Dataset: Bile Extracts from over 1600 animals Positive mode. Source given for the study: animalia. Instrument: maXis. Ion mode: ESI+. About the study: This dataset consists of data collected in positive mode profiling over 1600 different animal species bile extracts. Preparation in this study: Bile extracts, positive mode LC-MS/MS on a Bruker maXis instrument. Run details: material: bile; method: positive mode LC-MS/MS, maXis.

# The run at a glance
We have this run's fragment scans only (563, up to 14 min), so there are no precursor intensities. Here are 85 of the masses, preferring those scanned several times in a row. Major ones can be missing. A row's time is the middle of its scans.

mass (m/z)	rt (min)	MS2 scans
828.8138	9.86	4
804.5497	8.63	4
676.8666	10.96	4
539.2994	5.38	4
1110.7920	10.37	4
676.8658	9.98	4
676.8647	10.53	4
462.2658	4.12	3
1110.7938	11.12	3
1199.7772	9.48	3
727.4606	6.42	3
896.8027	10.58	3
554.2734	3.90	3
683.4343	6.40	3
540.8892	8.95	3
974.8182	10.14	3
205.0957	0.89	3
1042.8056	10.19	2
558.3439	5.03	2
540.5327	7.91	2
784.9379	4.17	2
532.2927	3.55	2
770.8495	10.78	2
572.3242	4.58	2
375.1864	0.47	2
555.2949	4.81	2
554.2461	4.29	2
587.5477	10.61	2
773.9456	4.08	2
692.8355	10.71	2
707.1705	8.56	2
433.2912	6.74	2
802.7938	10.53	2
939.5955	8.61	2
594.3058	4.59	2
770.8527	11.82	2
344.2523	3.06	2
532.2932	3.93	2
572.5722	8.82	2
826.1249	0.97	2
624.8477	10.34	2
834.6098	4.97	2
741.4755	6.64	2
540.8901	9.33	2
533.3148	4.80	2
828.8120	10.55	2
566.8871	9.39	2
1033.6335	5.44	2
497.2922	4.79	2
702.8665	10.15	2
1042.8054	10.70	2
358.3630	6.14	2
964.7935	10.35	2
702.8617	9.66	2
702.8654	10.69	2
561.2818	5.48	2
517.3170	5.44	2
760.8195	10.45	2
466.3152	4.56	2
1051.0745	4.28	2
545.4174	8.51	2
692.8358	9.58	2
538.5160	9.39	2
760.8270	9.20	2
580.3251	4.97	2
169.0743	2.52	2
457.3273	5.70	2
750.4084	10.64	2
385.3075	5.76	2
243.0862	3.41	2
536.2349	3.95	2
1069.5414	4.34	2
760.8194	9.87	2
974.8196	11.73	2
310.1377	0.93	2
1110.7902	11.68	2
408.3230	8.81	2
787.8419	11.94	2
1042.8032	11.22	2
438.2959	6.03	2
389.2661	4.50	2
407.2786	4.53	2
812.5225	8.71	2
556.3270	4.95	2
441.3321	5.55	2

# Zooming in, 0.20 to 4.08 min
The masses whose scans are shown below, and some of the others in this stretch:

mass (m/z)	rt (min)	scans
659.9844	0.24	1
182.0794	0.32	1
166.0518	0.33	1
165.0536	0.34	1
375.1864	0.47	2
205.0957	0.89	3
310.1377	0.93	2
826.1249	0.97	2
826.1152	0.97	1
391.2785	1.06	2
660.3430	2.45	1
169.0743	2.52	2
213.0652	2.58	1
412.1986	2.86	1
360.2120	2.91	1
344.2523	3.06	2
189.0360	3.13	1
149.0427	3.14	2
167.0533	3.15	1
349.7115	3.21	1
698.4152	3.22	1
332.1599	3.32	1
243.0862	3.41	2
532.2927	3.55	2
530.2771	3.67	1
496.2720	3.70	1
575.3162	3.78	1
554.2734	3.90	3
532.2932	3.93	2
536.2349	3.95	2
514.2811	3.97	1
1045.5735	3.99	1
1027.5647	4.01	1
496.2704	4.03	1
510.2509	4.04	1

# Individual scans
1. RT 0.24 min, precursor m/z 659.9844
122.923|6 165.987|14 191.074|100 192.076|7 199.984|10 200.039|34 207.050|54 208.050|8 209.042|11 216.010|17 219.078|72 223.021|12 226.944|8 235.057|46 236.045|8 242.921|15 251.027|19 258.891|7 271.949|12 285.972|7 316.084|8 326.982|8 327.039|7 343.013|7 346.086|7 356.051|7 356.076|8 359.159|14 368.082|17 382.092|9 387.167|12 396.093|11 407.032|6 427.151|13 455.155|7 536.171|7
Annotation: Reads as inorganic or metal-containing ion. A better scan would help confirm this.

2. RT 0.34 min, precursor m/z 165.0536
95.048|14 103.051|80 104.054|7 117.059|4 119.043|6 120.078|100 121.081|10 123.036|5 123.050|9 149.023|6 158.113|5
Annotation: Tentative composition C9H9O3+. This ion alone may not settle the call. Much of the strong signal is not assigned to this ion.

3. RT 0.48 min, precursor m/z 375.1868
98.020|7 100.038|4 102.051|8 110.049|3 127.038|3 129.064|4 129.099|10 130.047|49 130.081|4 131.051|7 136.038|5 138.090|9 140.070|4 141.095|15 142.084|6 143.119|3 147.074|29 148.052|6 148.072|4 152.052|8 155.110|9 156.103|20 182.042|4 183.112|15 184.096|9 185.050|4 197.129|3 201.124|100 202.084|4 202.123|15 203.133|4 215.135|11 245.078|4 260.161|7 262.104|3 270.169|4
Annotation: Likely formula C15H26N4O7 ([M+H]+, ion C15H27N4O7+). A better scan would help confirm this.
Peaks: 270.169: C14H24NO4+; 202.123: C13H16NO+; 202.084: C12H12NO2+; 201.124: C9H17N2O3+; 184.096: C9H14NO3+; 183.112: C9H15N2O2+; 147.074: C5H11N2O3+; 142.084: C7H12NO2+; 138.090: C8H12NO+; 136.038: C7H6NO2+; 129.064: C5H9N2O2+
Candidates for C15H26N4O7 [M+H]+, with the chance of each: Asp-Ile-Gln, CCC(C)C(NC(=O)C(N)CC(=O)O)C(=O)NC(CCC(N)=O)C(=O)O (9%); Asp-Leu-Gln, CC(C)CC(NC(=O)C(N)CC(=O)O)C(=O)NC(CCC(N)=O)C(=O)O (7%); Leu-Asp-Gln, CC(C)CC(N)C(=O)NC(CC(=O)O)C(=O)NC(CCC(N)=O)C(=O)O (3%); not listed (81%)

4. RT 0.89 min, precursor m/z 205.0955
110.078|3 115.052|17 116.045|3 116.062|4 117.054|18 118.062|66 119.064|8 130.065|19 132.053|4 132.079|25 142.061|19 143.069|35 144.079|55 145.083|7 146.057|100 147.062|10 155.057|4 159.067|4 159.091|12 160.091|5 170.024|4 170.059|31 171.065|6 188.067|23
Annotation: Tentative composition C11H13N2O2+. A better scan would help confirm this. Much of the strong signal is not assigned to this ion.

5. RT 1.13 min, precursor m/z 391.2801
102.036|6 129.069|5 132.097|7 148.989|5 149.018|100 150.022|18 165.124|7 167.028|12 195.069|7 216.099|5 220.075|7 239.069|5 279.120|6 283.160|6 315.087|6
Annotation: Tentative composition C24H39O4+. Much of the strong signal is not assigned to this ion.

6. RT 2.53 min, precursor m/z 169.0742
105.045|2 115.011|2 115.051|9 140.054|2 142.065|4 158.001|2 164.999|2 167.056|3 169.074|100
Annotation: Likely formula C11H8N2 ([M+H]+, ion C11H9N2+).

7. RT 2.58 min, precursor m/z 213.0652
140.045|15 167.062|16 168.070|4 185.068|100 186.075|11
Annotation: Likely formula C12H8N2O2 ([M+H]+, ion C12H9N2O2+). A better scan would help confirm this.
Peaks: 185.068: C11H9N2O+
Candidates for C12H8N2O2 [M+H]+, with the chance of each: 9H-beta-carboline-3-carboxylic acid, O=C(O)c1cc2c3ccccc3nc-2c[nH]1 (11%); 9H-pyrido[3,4-b]indole-3-carboxylic acid, O=C(O)c1cc2c(cn1)[nH]c1ccccc12 (4%); not listed (85%)

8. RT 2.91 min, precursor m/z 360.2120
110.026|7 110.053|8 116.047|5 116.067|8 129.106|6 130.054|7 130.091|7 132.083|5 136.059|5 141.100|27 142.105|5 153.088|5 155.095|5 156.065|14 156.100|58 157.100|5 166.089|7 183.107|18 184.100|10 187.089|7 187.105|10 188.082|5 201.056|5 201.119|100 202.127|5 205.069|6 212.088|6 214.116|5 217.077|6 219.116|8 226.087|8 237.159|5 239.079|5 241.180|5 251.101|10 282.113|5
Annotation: The ion is C16H30N3O6+. A better scan would help confirm this. Much of the strong signal is not assigned to this ion.

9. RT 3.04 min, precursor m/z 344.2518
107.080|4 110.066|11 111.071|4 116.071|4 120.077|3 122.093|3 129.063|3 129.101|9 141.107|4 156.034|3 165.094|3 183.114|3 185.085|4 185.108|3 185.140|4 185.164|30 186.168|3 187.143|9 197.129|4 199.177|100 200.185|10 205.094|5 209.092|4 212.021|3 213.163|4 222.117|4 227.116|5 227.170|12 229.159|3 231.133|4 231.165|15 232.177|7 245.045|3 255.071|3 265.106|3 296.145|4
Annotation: Likely formula C17H33N3O4 ([M+H]+, ion C17H34N3O4+).
Peaks: 232.177: C14H22N3+; 199.177: C11H23N2O+; 197.129: C15H17+; 187.143: C9H19N2O2+; 185.164: C10H21N2O+; 129.101: C6H13N2O+; 116.071: C5H10NO2+
Candidates for C17H33N3O4 [M+H]+, with the chance of each: Leu-Leu-Val, CC(C)CC(N)C(=O)NC(CC(C)C)C(=O)NC(C(=O)O)C(C)C (23%); Ile-Ile-Val, CCC(C)C(N)C(=O)NC(C(=O)NC(C(=O)O)C(C)C)C(C)CC (16%); Ile-Leu-Val, CCC(C)C(N)C(=O)NC(CC(C)C)C(=O)NC(C(=O)O)C(C)C (6%); Leu-Ile-Val, CCC(C)C(NC(=O)C(N)CC(C)C)C(=O)NC(C(=O)O)C(C)C (4%); not listed (51%)

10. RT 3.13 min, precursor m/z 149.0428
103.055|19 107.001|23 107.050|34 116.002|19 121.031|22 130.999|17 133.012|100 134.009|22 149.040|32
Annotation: Tentative composition C4H6N4NaO+. A better scan would help confirm this. Much of the strong signal is not assigned to this ion.

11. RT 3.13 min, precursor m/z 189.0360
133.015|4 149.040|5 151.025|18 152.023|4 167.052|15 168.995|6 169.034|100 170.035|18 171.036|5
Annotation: Tentative composition C5H10NaO6+. This ion alone may not settle the call. Much of the strong signal is not assigned to this ion.

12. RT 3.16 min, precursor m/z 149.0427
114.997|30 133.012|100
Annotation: Tentative composition C4H6N4NaO+. A better scan would help confirm this.

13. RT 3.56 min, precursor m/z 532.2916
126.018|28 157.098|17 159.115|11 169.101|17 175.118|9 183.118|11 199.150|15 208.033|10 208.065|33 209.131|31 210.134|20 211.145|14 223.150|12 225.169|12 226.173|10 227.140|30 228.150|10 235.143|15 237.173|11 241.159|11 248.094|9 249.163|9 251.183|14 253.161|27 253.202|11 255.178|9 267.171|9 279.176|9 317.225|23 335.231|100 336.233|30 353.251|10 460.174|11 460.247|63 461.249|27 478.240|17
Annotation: Likely formula C26H45NO8S ([M+H]+, ion C26H46NO8S+). Likely class: Steroids and steroid derivatives.
Peaks: 478.240: C22H40NO8S+; 460.247: C26H38NO4S+; 335.231: C24H31O+; 267.171: C19H23O+; 255.178: C15H27OS+; 248.094: C10H18NO4S+; 227.140: C16H19O+; 211.145: C16H19+; 209.131: C16H17+; 199.150: C12H23S+; 183.118: C11H19S+; 169.101: C13H13+; 159.115: C12H15+; 157.098: C12H13+; 126.018: C5H4NO3+
Candidates for C26H45NO8S [M+H]+, with the chance of each: CC(CCC(=O)NCCS(=O)(=O)O)C1CCC2C3C(O)CC4C(O)C(O)CCC4(C)C3CC(O)C12C (23%); CC(CCC(=O)NCCS(=O)(=O)O)C1CCC2(O)C3C(O)CC4CC(O)CC(O)C4(C)C3CCC12C (6%); CCC12CCC(O)CC1C(O)C(O)C1C3CCC(C(C)CCC(=O)NCCS(=O)(=O)O)C3C(O)CC12 (6%); not listed (65%)

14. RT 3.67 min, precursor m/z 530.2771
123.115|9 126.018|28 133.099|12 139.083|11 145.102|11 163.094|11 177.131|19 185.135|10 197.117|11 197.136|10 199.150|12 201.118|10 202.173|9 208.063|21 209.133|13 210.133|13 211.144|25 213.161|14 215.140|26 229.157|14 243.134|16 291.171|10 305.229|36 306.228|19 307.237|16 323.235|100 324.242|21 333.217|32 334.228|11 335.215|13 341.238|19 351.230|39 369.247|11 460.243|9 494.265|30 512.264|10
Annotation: Tentative composition C26H44NO8S+. Likely class: Steroids and steroid derivatives.
Peaks: 512.264: C26H42NO7S+; 369.247: C17H37O8+; 333.217: C24H29O+; 307.237: C23H31+; 306.228: C15H32NO5+; 291.171: C21H23O+; 243.134: C16H19O2+; 229.157: C16H21O+; 215.140: C15H19O+; 213.161: C16H21+; 210.133: C8H20NO5+; 208.063: C7H14NO4S+; 199.150: C12H23S+; 197.136: C12H21S+; 197.117: C11H17O3+; 185.135: C11H21S+; 177.131: C9H21OS+; 163.094: C7H15O4+; 145.102: C8H17S+; 133.099: C10H13+; 123.115: C9H15+

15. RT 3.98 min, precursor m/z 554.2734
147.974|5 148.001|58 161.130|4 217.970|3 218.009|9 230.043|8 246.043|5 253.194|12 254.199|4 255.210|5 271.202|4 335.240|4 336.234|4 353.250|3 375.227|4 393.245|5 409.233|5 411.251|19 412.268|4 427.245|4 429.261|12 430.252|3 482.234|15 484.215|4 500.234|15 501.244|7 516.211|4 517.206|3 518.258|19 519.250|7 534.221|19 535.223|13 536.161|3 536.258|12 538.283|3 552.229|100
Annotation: Likely formula C26H45NO8S ([M+Na]+, ion C26H45NNaO8S+).

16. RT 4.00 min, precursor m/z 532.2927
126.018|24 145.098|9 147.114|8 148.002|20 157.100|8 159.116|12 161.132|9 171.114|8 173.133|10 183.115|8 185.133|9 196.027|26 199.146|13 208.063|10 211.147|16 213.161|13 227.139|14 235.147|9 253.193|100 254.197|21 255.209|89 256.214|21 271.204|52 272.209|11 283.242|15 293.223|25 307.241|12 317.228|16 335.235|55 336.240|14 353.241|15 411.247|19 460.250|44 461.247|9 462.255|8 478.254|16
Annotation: Appears at about the same time as scan 15, and the two masses fit one molecule, C26H45NO8S, as [M+Na]+ there and [M+H]+ here. So this ion is probably C26H46NO8S+.
Peaks: 460.250: C26H38NO4S+; 353.241: C24H33O2+; 255.209: C19H27+; 253.193: C19H25+; 235.147: C18H19+; 227.139: C16H19O+; 213.161: C16H21+; 211.147: C16H19+; 208.063: C7H14NO4S+; 199.146: C15H19+; 196.027: C5H10NO5S+; 185.133: C11H21S+; 183.115: C14H15+; 171.114: C13H15+; 161.132: C12H17+; 159.116: C12H15+; 157.100: C12H13+; 147.114: C11H15+; 126.018: C5H4NO3+

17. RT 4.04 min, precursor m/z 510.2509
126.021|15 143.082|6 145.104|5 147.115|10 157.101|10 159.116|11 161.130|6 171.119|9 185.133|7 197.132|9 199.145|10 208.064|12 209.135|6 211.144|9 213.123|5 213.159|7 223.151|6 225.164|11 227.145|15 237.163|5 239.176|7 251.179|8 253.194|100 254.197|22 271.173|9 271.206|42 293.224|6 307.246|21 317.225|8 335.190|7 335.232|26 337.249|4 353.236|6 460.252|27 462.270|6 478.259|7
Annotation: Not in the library, but it fragments like (((3a,7a,12a)-3,7,12-trihydroxy-24-oxocholan-22-en-24-yl)amino)ethanesulfonic acid (CC(C=CC(=O)NCCS(=O)(=O)O)C1CCC2C3C(O)CC4CC(O)CCC4(C)C3CC(O)C12C) offset by -4.0313 = -H4. Ion C26H40NO7S+, neutral C26H39NO7S. Probably four fewer hydrogens (two more double bonds or rings); the site is not known. The scaffold is a hypothesis.
Peaks: 335.232: C24H31O+; 293.224: C22H29+; 253.194: C19H25+; 239.176: C18H23+; 227.145: C13H23OS+; 211.144: C16H19+; 208.064: C7H14NO4S+; 199.145: C15H19+; 197.132: C15H17+; 185.133: C11H21S+; 171.119: C10H19S+; 161.130: C12H17+; 159.116: C12H15+; 157.101: C12H13+; 147.115: C11H15+; 145.104: C8H17S+; 126.021: C2H8NO3S+

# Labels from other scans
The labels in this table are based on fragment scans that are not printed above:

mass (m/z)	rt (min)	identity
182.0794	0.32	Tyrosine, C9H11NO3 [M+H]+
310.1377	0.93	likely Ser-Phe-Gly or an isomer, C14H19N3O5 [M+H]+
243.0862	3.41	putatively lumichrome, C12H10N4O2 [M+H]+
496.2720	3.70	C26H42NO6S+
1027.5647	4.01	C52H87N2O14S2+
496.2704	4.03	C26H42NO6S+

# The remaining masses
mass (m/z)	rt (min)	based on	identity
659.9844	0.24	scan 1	probably an inorganic or metal-containing ion
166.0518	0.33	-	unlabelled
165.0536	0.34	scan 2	tentatively C9H9O3+ (the spectrum may be mixed)
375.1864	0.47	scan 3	probably C15H26N4O7 [M+H]+
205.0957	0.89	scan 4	tentatively C11H13N2O2+ (the spectrum may be mixed)
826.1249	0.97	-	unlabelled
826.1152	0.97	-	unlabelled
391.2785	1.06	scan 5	tentatively C24H39O4+ (the spectrum may be mixed)
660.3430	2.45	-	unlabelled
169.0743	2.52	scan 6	probably C11H8N2 [M+H]+
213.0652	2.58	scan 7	probably C12H8N2O2 [M+H]+
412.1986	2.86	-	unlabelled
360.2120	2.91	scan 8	probably C16H30N3O6+ (the spectrum may be mixed)
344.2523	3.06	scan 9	probably C17H33N3O4 [M+H]+
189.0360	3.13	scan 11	tentatively C5H10NaO6+ (the spectrum may be mixed)
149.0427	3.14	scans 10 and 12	tentatively C4H6N4NaO+ (the spectrum may be mixed)
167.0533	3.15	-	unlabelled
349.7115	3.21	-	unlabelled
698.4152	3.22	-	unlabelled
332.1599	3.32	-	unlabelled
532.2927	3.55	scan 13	probably C26H45NO8S [M+H]+
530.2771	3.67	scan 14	tentatively C26H44NO8S+
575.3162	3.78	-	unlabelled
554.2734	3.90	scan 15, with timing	probably [M+Na]+ of the molecule that gives 532.2932 (C26H45NO8S)
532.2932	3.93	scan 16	probably C26H45NO8S [M+H]+
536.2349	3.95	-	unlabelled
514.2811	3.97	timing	probably [M+H-H2O]+ of the molecule that gives 532.2932 (C26H45NO8S)
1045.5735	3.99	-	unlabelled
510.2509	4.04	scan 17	C26H40NO7S+

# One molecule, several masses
- At 3.93 min, 3 masses probably come from one molecule, C26H45NO8S: 532.2932 [M+H]+, 554.2734 [M+Na]+ and 514.2811 [M+H-H2O]+.